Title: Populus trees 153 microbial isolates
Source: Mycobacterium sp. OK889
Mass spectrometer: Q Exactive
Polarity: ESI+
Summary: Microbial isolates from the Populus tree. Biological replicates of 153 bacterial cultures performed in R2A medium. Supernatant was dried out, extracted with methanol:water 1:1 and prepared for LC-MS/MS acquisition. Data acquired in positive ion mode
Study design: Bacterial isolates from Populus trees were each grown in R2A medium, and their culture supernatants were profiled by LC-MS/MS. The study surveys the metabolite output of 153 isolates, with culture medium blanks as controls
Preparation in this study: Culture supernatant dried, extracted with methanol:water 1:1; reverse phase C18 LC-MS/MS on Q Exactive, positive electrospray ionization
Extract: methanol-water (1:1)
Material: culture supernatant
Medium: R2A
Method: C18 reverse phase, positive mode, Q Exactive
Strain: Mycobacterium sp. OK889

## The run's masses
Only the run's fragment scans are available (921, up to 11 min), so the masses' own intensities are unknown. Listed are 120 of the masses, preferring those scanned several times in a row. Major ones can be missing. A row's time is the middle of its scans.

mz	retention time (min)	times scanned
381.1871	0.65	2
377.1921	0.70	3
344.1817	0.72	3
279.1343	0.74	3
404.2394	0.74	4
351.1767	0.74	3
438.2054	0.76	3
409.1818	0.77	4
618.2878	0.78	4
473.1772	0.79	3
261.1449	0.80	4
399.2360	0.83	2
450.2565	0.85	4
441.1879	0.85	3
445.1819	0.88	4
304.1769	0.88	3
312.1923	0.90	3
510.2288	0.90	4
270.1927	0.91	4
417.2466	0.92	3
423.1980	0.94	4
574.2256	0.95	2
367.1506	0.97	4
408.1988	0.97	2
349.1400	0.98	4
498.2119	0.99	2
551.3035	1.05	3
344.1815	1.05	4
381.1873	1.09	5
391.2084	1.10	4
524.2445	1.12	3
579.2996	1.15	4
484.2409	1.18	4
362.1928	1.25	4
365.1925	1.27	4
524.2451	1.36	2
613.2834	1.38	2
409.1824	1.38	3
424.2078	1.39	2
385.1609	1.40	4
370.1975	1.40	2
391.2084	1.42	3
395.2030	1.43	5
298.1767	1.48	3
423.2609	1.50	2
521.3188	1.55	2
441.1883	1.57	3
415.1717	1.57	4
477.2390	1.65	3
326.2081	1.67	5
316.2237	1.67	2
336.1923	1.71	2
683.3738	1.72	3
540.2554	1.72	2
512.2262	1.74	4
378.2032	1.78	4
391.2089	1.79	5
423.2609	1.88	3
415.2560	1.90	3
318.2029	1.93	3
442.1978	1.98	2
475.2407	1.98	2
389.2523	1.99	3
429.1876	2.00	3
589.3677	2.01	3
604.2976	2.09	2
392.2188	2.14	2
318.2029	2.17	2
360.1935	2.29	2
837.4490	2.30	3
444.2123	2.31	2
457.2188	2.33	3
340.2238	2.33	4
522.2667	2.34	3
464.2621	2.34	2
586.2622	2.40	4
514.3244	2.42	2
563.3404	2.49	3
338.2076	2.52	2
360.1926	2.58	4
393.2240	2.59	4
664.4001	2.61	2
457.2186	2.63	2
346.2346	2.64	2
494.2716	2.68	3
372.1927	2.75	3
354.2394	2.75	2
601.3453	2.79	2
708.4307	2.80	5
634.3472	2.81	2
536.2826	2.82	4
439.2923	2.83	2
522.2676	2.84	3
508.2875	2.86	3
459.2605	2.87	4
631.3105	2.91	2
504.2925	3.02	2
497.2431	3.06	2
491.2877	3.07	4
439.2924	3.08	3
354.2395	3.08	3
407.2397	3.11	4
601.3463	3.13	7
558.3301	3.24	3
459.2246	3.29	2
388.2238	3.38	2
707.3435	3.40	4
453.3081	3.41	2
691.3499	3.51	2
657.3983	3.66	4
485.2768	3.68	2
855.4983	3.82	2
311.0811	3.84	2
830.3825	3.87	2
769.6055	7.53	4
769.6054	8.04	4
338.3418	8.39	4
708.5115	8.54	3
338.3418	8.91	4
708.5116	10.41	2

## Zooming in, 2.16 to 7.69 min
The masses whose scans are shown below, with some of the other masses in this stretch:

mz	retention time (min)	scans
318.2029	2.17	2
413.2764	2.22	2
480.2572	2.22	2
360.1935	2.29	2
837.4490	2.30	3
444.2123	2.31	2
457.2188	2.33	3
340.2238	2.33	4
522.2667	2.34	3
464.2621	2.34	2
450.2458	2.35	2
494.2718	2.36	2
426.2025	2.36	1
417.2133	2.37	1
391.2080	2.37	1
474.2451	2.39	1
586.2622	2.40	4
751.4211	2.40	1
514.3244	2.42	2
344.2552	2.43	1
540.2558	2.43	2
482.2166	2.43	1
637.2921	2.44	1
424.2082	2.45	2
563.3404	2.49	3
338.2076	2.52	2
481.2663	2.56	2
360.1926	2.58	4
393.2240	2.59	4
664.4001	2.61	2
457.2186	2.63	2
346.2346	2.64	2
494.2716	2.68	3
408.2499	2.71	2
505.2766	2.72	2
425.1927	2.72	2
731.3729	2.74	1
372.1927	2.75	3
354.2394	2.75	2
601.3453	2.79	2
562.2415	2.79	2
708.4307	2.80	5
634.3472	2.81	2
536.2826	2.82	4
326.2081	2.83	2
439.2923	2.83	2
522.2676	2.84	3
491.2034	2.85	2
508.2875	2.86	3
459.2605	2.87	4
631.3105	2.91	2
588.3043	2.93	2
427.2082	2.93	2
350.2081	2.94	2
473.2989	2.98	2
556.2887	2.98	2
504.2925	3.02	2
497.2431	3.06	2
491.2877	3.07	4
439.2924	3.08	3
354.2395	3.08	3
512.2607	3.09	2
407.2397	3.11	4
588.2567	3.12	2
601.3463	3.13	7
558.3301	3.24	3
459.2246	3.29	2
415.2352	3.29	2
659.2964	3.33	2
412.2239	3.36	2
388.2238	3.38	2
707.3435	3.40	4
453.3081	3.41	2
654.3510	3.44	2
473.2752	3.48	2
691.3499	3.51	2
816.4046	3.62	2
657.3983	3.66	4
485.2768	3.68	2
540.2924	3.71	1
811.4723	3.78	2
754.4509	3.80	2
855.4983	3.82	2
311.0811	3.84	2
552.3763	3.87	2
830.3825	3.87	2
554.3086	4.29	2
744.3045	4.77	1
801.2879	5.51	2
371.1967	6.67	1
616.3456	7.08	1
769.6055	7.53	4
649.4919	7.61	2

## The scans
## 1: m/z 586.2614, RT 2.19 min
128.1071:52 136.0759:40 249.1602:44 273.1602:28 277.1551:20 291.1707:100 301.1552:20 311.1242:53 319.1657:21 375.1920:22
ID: Best ion formula, uncertain: C26H40N3O12+. Estimated probability 0.55.
Peaks: m/z 128.1071 C7H14NO+; m/z 249.1602 C14H21N2O2+; m/z 273.1602 C16H21N2O2+; m/z 277.1551 C15H21N2O3+; m/z 291.1707 C16H23N2O3+; m/z 301.1552 C17H21N2O3+; m/z 311.1242 C14H19N2O6+; m/z 319.1657 C17H23N2O4+; m/z 375.1920 C20H27N2O5+

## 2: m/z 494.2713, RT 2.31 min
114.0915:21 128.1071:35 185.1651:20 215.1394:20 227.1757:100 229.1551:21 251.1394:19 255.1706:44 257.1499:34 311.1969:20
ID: By mass alone: 128.1071 C7H14NO+, 114.0915 C6H12NO+. Ranked ion formulas (unconfirmed): C21H40N3O10+, score 0.34. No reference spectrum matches.

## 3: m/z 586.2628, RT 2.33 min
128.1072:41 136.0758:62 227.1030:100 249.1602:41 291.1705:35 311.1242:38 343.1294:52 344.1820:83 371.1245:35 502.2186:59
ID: By mass alone: 128.1072 C7H14NO+. Formula: undetermined. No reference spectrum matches.

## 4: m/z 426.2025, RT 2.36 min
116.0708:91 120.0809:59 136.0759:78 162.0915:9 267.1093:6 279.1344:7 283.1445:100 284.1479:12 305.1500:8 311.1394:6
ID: [M+H]+ of C23H27N3O5; probably Phe-Tyr-Pro, NC(Cc1ccccc1)C(=O)NC(Cc1ccc(O)cc1)C(=O)N1CCCC1C(=O)O or a near isomer. Estimated probability 0.73. Class: Carboxylic acids and derivatives.
Peaks: m/z 116.0708 C5H10NO2+; m/z 162.0915 C10H12NO+; m/z 279.1344 C14H19N2O4+; m/z 283.1445 C17H19N2O2+; m/z 305.1500 C16H21N2O4+; m/z 311.1394 C18H19N2O3+

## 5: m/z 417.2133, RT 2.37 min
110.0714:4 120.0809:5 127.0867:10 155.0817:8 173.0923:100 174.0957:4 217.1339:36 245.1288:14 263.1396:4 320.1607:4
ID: Tentatively O=C(O)CNC(=O)C1CCCN1C(=O)C(Cc1ccccc1)NC(=O)C1CCCN1 or a related isomer (C21H28N4O5, [M+H]+). Estimated probability 0.52.
Peaks: m/z 127.0867 C6H11N2O+; m/z 155.0817 C7H11N2O2+; m/z 173.0923 C7H13N2O3+; m/z 217.1339 C13H17N2O+; m/z 245.1288 C14H17N2O2+

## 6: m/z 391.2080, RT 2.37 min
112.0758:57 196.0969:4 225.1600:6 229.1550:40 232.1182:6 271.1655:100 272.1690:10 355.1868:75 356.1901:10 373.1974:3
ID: Likely formula C17H30N2O8 ([M+H]+, ion C17H31N2O8+). Estimated probability 0.93.
Peaks: m/z 112.0758 C6H10NO+; m/z 225.1600 C12H21N2O2+; m/z 229.1550 C11H21N2O3+; m/z 232.1182 C10H18NO5+; m/z 271.1655 C13H23N2O4+; m/z 355.1868 C17H27N2O6+ (2 H2O lost)

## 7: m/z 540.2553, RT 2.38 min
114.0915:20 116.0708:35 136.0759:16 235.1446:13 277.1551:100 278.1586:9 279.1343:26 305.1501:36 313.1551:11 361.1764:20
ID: Likely formula C25H37N3O10 ([M+H]+, ion C25H38N3O10+). Estimated probability 0.91.
Peaks: m/z 114.0915 C6H12NO+; m/z 116.0708 C5H10NO2+; m/z 235.1446 C13H19N2O2+; m/z 277.1551 C15H21N2O3+; m/z 279.1343 C14H19N2O4+; m/z 305.1501 C16H21N2O4+; m/z 313.1551 C18H21N2O3+; m/z 361.1764 C19H25N2O5+

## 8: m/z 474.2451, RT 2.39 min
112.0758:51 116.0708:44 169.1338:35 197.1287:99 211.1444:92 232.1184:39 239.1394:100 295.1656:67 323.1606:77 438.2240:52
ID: Likely formula C21H35N3O9 ([M+H]+, ion C21H36N3O9+). Estimated probability 0.75.
Peaks: m/z 112.0758 C6H10NO+; m/z 116.0708 C5H10NO2+; m/z 169.1338 C9H17N2O+; m/z 197.1287 C10H17N2O2+; m/z 211.1444 C11H19N2O2+; m/z 232.1184 C10H18NO5+; m/z 239.1394 C12H19N2O3+; m/z 295.1656 C15H23N2O4+; m/z 323.1606 C16H23N2O5+; m/z 438.2240 C21H32N3O7+ (2 H2O lost)

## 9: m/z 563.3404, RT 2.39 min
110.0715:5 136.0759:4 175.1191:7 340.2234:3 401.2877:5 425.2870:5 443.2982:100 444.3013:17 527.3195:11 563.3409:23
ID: Formula only (level 4): C24H46N6O9, [M+H]+.
Peaks: m/z 110.0715 C5H8N3+; m/z 175.1191 C6H15N4O2+; m/z 401.2877 C18H37N6O4+; m/z 527.3195 C24H43N6O7+ (2 H2O lost); m/z 563.3409 precursor

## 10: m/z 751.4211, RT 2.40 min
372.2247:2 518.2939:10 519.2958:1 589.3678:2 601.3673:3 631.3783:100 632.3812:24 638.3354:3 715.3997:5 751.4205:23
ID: Ranked ion formulas (unconfirmed): C39H63N2O10S+, score 0.09. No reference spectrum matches.

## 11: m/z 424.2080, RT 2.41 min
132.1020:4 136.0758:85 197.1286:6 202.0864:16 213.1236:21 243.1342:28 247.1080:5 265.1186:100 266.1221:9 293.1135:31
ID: Tentatively Tyr-Leu-Glu, CC(C)CC(NC(=O)C(N)Cc1ccc(O)cc1)C(=O)NC(CCC(=O)O)C(=O)O or a related isomer (C20H29N3O7, [M+H]+). Estimated probability 0.51.
Peaks: m/z 132.1020 C6H14NO2+; m/z 197.1286 C10H17N2O2+; m/z 202.0864 C12H12NO2+; m/z 213.1236 C10H17N2O3+; m/z 243.1342 C11H19N2O4+; m/z 247.1080 C13H15N2O3+; m/z 265.1186 C13H17N2O4+; m/z 293.1135 C14H17N2O5+

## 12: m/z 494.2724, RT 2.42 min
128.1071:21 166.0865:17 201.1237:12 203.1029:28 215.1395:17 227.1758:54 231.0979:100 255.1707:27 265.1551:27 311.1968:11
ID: Best ion formula, uncertain: C21H40N3O10+. A better scan would help confirm this. Estimated probability 0.75.
Peaks: m/z 128.1071 C7H14NO+; m/z 166.0865 C9H12NO2+; m/z 201.1237 C9H17N2O3+; m/z 203.1029 C8H15N2O4+; m/z 215.1395 C10H19N2O3+; m/z 227.1758 C12H23N2O2+; m/z 231.0979 C9H15N2O5+; m/z 255.1707 C13H23N2O3+; m/z 265.1551 C14H21N2O3+; m/z 311.1968 C16H27N2O4+

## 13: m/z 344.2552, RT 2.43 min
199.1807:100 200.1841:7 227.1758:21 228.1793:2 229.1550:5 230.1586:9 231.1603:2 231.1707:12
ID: Likely formula C17H33N3O4 ([M+H]+, ion C17H34N3O4+). Estimated probability 1.00.
Ranked candidates for C17H33N3O4 [M+H]+: Leu-Leu-Val, CC(C)CC(N)C(=O)NC(CC(C)C)C(=O)NC(C(=O)O)C(C)C (5%); Ile-Ile-Val, CCC(C)C(N)C(=O)NC(C(=O)NC(C(=O)O)C(C)C)C(C)CC (5%); Ile-Leu-Val, CCC(C)C(N)C(=O)NC(CC(C)C)C(=O)NC(C(=O)O)C(C)C (4%); Leu-Ile-Val, CCC(C)C(NC(=O)C(N)CC(C)C)C(=O)NC(C(=O)O)C(C)C (3%); other (83%)
Peaks: m/z 199.1807 C11H23N2O+; m/z 227.1758 C12H23N2O2+; m/z 229.1550 C11H21N2O3+; m/z 231.1707 C11H23N2O3+

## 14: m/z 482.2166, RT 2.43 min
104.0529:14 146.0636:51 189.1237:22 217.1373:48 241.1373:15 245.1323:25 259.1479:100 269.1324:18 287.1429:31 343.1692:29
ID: Ranked ion formulas (unconfirmed): C19H36N3O9S+, score 0.09. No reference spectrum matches.

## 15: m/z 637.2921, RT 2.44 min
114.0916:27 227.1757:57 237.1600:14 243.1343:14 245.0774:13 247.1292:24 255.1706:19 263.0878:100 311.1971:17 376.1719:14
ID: By mass alone: 114.0916 C6H12NO+. Formula: undetermined. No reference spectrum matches.

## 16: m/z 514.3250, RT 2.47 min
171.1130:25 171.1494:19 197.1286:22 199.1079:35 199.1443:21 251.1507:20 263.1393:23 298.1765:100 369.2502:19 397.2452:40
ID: Likely formula C24H43N5O7 ([M+H]+, ion C24H44N5O7+). Estimated probability 0.96. Class: Polypeptides.
Ranked candidates for C24H43N5O7 [M+H]+: CC(C)C(NC(=O)C(NC(=O)C(NC(=O)C1CCCN1C(=O)C(N)C(C)O)C(C)C)C(C)C)C(=O)O (in silico) (11%); other (89%)
Peaks: m/z 171.1130 C8H15N2O2+; m/z 171.1494 C9H19N2O+; m/z 197.1286 C10H17N2O2+; m/z 199.1079 C9H15N2O3+; m/z 199.1443 C10H19N2O2+; m/z 251.1507 C12H19N4O2+; m/z 263.1393 C14H19N2O3+; m/z 298.1765 C14H24N3O4+; m/z 369.2502 C18H33N4O4+; m/z 397.2452 C19H33N4O5+

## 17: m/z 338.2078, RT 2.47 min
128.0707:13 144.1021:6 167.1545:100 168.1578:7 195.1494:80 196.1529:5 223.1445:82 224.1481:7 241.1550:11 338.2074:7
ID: Likely formula C17H27N3O4 ([M+H]+, ion C17H28N3O4+). Estimated probability 0.89.
Peaks: m/z 128.0707 C6H10NO2+; m/z 144.1021 C7H14NO2+; m/z 167.1545 C10H19N2+; m/z 195.1494 C11H19N2O+; m/z 223.1445 C12H19N2O2+; m/z 241.1550 C12H21N2O3+ (C5H7NO lost); m/z 338.2074 precursor

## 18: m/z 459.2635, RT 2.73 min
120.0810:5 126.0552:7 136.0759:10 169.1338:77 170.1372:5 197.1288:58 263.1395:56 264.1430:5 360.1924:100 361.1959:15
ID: By mass alone: 169.1338 C9H17N2O+, 126.0552 C6H8NO2+. Formula: undetermined. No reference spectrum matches.

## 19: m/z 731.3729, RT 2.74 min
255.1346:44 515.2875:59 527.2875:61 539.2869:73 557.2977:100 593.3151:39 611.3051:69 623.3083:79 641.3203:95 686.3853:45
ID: Formula: undetermined. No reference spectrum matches.

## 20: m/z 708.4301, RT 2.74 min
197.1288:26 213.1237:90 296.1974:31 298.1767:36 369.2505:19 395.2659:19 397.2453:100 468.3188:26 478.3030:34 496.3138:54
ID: [M+H]+ of C34H57N7O9; probably CC(C)C(NC(=O)C(NC(=O)C1CCCN1C(=O)C(N)C(C)O)C(C)C)C(=O)NC(C(=O)N1CCCC1C(=O)N1CCCC1C(=O)O)C(C)C or a near isomer. Estimated probability 0.80.
Peaks: m/z 197.1288 C10H17N2O2+; m/z 213.1237 C10H17N2O3+; m/z 296.1974 C15H26N3O3+; m/z 369.2505 C18H33N4O4+; m/z 397.2453 C19H33N4O5+; m/z 496.3138 C24H42N5O6+

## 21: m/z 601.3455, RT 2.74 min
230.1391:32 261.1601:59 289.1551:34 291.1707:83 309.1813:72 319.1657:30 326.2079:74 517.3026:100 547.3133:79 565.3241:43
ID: Likely formula C28H48N4O10 ([M+H]+, ion C28H49N4O10+). Estimated probability 0.72.
Peaks: m/z 230.1391 C11H20NO4+; m/z 261.1601 C15H21N2O2+; m/z 289.1551 C16H21N2O3+; m/z 291.1707 C16H23N2O3+; m/z 309.1813 C16H25N2O4+; m/z 319.1657 C17H23N2O4+; m/z 326.2079 C16H28N3O4+; m/z 547.3133 C28H43N4O7+ (3 H2O lost); m/z 565.3241 C28H45N4O8+ (2 H2O lost)

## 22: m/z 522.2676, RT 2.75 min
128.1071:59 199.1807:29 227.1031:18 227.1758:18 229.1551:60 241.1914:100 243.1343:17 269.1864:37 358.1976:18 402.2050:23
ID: By mass alone: 128.1071 C7H14NO+. Formula: undetermined. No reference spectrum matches.

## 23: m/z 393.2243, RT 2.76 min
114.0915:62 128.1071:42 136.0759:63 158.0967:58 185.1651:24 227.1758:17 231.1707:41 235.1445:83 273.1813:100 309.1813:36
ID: Precursor loses C6H10O5 to 231.1707. By mass alone: 158.0967 C11H12N+, 128.1071 C7H14NO+, 114.0915 C6H12NO+. Formula: undetermined. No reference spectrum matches.

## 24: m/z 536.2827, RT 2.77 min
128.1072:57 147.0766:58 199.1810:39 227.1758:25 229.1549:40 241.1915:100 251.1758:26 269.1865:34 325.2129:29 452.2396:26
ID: Best ion formula, uncertain: C23H42N3O11+. A better scan would help confirm this. Estimated probability 0.68.
Peaks: m/z 128.1072 C7H14NO+; m/z 147.0766 C5H11N2O3+; m/z 199.1810 C11H23N2O+; m/z 227.1758 C12H23N2O2+; m/z 229.1549 C11H21N2O3+; m/z 241.1915 C13H25N2O2+; m/z 251.1758 C14H23N2O2+; m/z 269.1865 C14H25N2O3+; m/z 325.2129 C17H29N2O4+; m/z 452.2396 C22H34N3O7+

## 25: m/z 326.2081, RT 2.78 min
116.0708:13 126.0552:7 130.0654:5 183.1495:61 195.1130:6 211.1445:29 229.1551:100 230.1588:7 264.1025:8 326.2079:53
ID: Likely formula C16H27N3O4 ([M+H]+, ion C16H28N3O4+). Estimated probability 1.00. Class: Polypeptides.
Ranked candidates for C16H27N3O4 [M+H]+: Pro-Ile-Pro, CCC(C)C(NC(=O)C1CCCN1)C(=O)N1CCCC1C(=O)O (20%); Pro-Pro-Ile, CCC(C)C(NC(=O)C1CCCN1C(=O)C1CCCN1)C(=O)O (11%); Pro-Leu-Pro, CC(C)CC(NC(=O)C1CCCN1)C(=O)N1CCCC1C(=O)O (8%); Pro-Pro-Leu, CC(C)CC(NC(=O)C1CCCN1C(=O)C1CCCN1)C(=O)O (5%); other (56%)
Peaks: m/z 116.0708 C5H10NO2+; m/z 126.0552 C6H8NO2+; m/z 130.0654 C9H8N+; m/z 183.1495 C10H19N2O+; m/z 195.1130 C10H15N2O2+; m/z 211.1445 C11H19N2O2+; m/z 229.1551 C11H21N2O3+ (C5H7NO lost); m/z 326.2079 precursor

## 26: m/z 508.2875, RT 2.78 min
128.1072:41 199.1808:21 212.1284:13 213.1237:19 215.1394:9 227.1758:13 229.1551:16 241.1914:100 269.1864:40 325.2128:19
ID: By mass alone: 128.1072 C7H14NO+. Ranked ion formulas (unconfirmed): C22H42N3O10+, score 0.18. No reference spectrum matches.

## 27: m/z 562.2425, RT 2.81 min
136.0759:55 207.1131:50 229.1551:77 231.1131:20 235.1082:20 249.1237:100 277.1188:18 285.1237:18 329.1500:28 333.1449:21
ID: Formula: undetermined. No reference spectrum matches.

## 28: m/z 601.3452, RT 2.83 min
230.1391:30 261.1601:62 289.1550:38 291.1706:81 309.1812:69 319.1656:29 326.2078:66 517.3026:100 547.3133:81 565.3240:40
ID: Likely formula C28H48N4O10 ([M+H]+, ion C28H49N4O10+). Estimated probability 0.72.
Peaks: m/z 230.1391 C11H20NO4+; m/z 261.1601 C15H21N2O2+; m/z 289.1550 C16H21N2O3+; m/z 291.1706 C16H23N2O3+; m/z 309.1812 C16H25N2O4+; m/z 319.1656 C17H23N2O4+; m/z 326.2078 C16H28N3O4+; m/z 547.3133 C28H43N4O7+ (3 H2O lost); m/z 565.3240 C28H45N4O8+ (2 H2O lost)

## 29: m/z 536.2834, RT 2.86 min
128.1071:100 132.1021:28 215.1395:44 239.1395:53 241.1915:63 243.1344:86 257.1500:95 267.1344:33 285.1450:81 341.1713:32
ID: Best ion formula, uncertain: C23H42N3O11+. A better scan would help confirm this. Estimated probability 0.67.
Peaks: m/z 128.1071 C7H14NO+; m/z 132.1021 C6H14NO2+; m/z 215.1395 C10H19N2O3+; m/z 239.1395 C12H19N2O3+; m/z 241.1915 C13H25N2O2+; m/z 243.1344 C11H19N2O4+; m/z 257.1500 C12H21N2O4+; m/z 267.1344 C13H19N2O4+; m/z 285.1450 C13H21N2O5+; m/z 341.1713 C16H25N2O6+

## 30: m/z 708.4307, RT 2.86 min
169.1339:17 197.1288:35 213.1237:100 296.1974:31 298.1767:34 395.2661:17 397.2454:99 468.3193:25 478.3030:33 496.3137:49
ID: [M+H]+ of C34H57N7O9; probably CC(C)C(NC(=O)C(NC(=O)C1CCCN1C(=O)C(N)C(C)O)C(C)C)C(=O)NC(C(=O)N1CCCC1C(=O)N1CCCC1C(=O)O)C(C)C or a near isomer. Estimated probability 0.79. Class: Polypeptides.
Peaks: m/z 169.1339 C9H17N2O+; m/z 197.1288 C10H17N2O2+; m/z 213.1237 C10H17N2O3+; m/z 296.1974 C15H26N3O3+; m/z 395.2661 C20H35N4O4+; m/z 397.2454 C19H33N4O5+; m/z 468.3193 C23H42N5O5+; m/z 496.3137 C24H42N5O6+

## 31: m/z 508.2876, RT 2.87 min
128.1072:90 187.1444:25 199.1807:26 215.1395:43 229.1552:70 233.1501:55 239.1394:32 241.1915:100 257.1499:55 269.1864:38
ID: By mass alone: 128.1072 C7H14NO+. Ranked ion formulas (unconfirmed): C22H42N3O10+, score 0.15. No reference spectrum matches.

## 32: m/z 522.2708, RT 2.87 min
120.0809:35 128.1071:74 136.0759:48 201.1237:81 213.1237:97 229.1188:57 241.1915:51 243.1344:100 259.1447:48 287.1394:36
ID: Best ion formula, uncertain: C27H40NO9+. This spectrum alone may not be enough to confirm it. Much of the strong signal is not assigned to this ion.

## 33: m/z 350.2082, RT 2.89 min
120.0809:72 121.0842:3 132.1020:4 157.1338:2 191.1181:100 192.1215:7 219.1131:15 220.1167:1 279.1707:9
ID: Tentatively Ala-Phe-Leu, CC(C)CC(NC(=O)C(Cc1ccccc1)NC(=O)C(C)N)C(=O)O or a related isomer (C18H27N3O4, [M+H]+). Estimated probability 0.51.
Ranked candidates for C18H27N3O4 [M+H]+: Ala-Phe-Leu, CC(C)CC(NC(=O)C(Cc1ccccc1)NC(=O)C(C)N)C(=O)O (11%); Ala-Phe-Ile, CCC(C)C(NC(=O)C(Cc1ccccc1)NC(=O)C(C)N)C(=O)O (6%); other (83%)
Peaks: m/z 132.1020 C6H14NO2+; m/z 191.1181 C11H15N2O+; m/z 219.1131 C12H15N2O2+; m/z 279.1707 C15H23N2O3+ (C3H5NO lost)

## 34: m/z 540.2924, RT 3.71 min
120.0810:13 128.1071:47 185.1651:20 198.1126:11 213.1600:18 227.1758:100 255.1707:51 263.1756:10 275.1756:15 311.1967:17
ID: By mass alone: 128.1071 C7H14NO+. Ranked ion formulas (unconfirmed): C26H42N3O9+, score 0.45. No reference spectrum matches.

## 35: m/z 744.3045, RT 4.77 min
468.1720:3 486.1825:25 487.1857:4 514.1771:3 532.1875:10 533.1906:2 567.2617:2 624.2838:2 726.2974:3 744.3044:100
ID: Best formula C36H43F2N5O10 as [M+H]+; not identified further.
Peaks: m/z 514.1771 C26H26F2N3O6+; m/z 726.2974 C36H42F2N5O9+ (H2O lost); m/z 744.3044 precursor

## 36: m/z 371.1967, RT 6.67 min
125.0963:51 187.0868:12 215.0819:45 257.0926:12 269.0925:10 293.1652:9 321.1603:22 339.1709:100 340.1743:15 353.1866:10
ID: Likely formula C21H26N2O4 ([M+H]+, ion C21H27N2O4+). Estimated probability 0.88.
Peaks: m/z 125.0963 C8H13O+; m/z 187.0868 C11H11N2O+; m/z 215.0819 C12H11N2O2+; m/z 257.0926 C14H13N2O3+; m/z 269.0925 C15H13N2O3+; m/z 293.1652 C19H21N2O+ (C2H6O3 lost); m/z 321.1603 C20H21N2O2+; m/z 339.1709 C20H23N2O3+ (CH4O lost); m/z 353.1866 C21H25N2O3+ (H2O lost)

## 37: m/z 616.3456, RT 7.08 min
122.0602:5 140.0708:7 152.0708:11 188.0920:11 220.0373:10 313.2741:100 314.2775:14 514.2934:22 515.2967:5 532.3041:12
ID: Likely formula C27H54NO12P ([M+H]+, ion C27H55NO12P+). Estimated probability 0.90. Class: Glycerophospholipids.
Ranked candidates for C27H54NO12P [M+H]+: CCCCCCCCCCCCCCCC(=O)OCC(O)COP(=O)(O)OCCNCC1(O)OCC(O)C(O)C1O (41%); CCCCCCCCCCCCCCCC(=O)OC(CO)COP(=O)(O)OCCNCC1(O)OCC(O)C(O)C1O (13%); other (46%)
Peaks: m/z 122.0602 C7H8NO+; m/z 140.0708 C7H10NO2+; m/z 152.0708 C8H10NO2+; m/z 188.0920 C8H14NO4+; m/z 220.0373 C7H11NO5P+; m/z 313.2741 C19H37O3+; m/z 514.2934 C26H45NO7P+; m/z 532.3041 C26H47NO8P+

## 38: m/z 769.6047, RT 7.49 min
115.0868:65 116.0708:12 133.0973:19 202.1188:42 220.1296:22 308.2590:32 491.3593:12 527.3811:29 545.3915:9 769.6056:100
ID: Tentatively CC(C)CCCCCCCCCCCC(=O)OC(CCCCCCCCCCCC(C)C)CC(=O)NCC(=O)NC(CO)C(=O)NC(CCCN)C(=O)O or a related isomer (C42H80N4O8, [M+H]+). Estimated probability 0.51.
Ranked candidates for C42H80N4O8 [M+H]+: CC(C)CCCCCCCCCCCC(=O)OC(CCCCCCCCCCCC(C)C)CC(=O)NCC(=O)NC(CO)C(=O)NC(CCCN)C(=O)O (31%); other (69%)
Peaks: m/z 115.0868 C5H11N2O+; m/z 116.0708 C5H10NO2+; m/z 133.0973 C5H13N2O2+; m/z 202.1188 C8H16N3O3+; m/z 220.1296 C8H18N3O4+; m/z 308.2590 C19H34NO2+; m/z 491.3593 C26H51O8+; m/z 527.3811 C27H51N4O6+; m/z 545.3915 C27H53N4O7+; m/z 769.6056 precursor

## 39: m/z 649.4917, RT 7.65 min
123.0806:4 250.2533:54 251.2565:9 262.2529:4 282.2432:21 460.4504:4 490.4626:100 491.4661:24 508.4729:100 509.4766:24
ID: Likely formula C34H69N2O7P ([M+H]+, ion C34H70N2O7P+). Estimated probability 1.00. Class: Organic phosphoric acids and derivatives.
Peaks: m/z 123.0806 C8H11O+; m/z 250.2533 C17H32N+; m/z 262.2529 C18H32N+; m/z 282.2432 C17H32NO2+; m/z 460.4504 C31H58NO+; m/z 490.4626 C32H60NO2+; m/z 508.4729 C32H62NO3+

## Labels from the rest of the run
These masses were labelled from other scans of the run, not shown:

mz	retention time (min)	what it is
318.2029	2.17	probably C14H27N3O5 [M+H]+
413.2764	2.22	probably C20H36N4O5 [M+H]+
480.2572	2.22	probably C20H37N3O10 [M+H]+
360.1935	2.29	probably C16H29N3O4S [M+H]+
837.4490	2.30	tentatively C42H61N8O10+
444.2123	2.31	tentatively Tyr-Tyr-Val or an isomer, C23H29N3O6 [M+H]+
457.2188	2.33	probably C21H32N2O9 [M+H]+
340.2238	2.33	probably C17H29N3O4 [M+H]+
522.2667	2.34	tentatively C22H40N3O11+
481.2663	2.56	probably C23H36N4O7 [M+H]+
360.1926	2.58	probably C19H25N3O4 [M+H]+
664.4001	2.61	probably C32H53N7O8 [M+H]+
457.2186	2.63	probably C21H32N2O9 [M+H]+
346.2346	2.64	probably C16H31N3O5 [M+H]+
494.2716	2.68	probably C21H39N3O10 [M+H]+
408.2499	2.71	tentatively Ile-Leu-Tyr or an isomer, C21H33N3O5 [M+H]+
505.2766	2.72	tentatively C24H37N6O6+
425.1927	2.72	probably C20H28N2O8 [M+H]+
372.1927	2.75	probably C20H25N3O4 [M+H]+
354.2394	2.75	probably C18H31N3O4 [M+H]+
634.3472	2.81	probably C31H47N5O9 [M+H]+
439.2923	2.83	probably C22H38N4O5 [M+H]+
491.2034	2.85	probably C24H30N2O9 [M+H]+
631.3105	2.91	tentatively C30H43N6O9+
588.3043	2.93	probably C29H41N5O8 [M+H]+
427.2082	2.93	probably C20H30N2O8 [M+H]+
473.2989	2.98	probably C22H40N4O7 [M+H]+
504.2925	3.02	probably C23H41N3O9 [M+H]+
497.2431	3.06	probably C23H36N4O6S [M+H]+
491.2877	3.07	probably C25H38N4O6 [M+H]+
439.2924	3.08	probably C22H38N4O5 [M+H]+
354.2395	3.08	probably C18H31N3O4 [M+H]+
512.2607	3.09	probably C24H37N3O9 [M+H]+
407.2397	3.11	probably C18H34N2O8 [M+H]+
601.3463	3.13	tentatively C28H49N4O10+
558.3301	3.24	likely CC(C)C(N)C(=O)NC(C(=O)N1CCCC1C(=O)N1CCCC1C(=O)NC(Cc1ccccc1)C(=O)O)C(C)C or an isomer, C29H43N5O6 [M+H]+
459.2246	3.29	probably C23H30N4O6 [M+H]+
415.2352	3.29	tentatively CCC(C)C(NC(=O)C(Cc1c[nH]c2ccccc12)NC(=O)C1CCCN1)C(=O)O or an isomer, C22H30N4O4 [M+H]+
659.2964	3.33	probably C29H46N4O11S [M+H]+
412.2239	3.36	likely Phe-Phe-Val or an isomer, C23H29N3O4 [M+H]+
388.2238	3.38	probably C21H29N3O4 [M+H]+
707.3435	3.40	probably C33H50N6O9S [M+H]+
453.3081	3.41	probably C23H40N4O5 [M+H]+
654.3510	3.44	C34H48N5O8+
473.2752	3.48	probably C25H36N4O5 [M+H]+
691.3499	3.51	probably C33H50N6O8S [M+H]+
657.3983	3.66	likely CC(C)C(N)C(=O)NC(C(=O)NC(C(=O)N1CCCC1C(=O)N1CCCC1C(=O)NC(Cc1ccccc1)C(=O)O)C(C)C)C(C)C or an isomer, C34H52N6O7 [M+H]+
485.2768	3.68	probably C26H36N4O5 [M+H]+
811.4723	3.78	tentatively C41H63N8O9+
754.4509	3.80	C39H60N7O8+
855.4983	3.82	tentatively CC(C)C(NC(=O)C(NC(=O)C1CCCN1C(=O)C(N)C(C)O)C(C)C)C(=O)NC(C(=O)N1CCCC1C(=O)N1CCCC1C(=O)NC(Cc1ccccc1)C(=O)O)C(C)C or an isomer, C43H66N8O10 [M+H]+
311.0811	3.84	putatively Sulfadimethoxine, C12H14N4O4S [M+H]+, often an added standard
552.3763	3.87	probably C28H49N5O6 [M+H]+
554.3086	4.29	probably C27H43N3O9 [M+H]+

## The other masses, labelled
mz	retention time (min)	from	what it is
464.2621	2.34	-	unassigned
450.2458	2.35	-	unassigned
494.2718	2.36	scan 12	tentatively C21H40N3O10+
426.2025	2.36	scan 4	likely Phe-Tyr-Pro or an isomer, C23H27N3O5 [M+H]+
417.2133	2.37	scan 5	tentatively O=C(O)CNC(=O)C1CCCN1C(=O)C(Cc1ccccc1)NC(=O)C1CCCN1 or an isomer, C21H28N4O5 [M+H]+
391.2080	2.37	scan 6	probably C17H30N2O8 [M+H]+
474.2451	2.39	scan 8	probably C21H35N3O9 [M+H]+
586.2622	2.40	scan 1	tentatively C26H40N3O12+
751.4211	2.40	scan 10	unassigned
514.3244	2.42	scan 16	probably C24H43N5O7 [M+H]+
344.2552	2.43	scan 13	probably C17H33N3O4 [M+H]+
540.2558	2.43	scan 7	probably C25H37N3O10 [M+H]+
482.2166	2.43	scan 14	unassigned
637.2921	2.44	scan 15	unassigned
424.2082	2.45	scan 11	tentatively Tyr-Leu-Glu or an isomer, C20H29N3O7 [M+H]+
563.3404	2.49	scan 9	probably C24H46N6O9 [M+H]+
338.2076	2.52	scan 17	probably C17H27N3O4 [M+H]+
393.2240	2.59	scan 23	unassigned
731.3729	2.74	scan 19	unassigned
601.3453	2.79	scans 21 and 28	probably C28H48N4O10 [M+H]+
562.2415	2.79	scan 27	unassigned
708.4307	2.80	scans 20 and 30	likely CC(C)C(NC(=O)C(NC(=O)C1CCCN1C(=O)C(N)C(C)O)C(C)C)C(=O)NC(C(=O)N1CCCC1C(=O)N1CCCC1C(=O)O)C(C)C or an isomer, C34H57N7O9 [M+H]+
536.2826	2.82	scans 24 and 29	tentatively C23H42N3O11+
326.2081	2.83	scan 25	probably C16H27N3O4 [M+H]+
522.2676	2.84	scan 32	tentatively C27H40NO9+ (the spectrum may be mixed)
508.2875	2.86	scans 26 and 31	unassigned
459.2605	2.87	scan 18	unassigned
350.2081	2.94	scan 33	tentatively Ala-Phe-Leu or an isomer, C18H27N3O4 [M+H]+
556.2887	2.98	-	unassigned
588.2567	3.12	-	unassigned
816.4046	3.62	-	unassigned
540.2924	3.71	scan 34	unassigned
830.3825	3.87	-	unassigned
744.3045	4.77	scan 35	probably C36H43F2N5O10 [M+H]+
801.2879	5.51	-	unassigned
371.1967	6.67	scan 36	probably C21H26N2O4 [M+H]+
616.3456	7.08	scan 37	probably C27H54NO12P [M+H]+
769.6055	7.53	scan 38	tentatively CC(C)CCCCCCCCCCCC(=O)OC(CCCCCCCCCCCC(C)C)CC(=O)NCC(=O)NC(CO)C(=O)NC(CCCN)C(=O)O or an isomer, C42H80N4O8 [M+H]+
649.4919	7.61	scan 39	probably C34H69N2O7P [M+H]+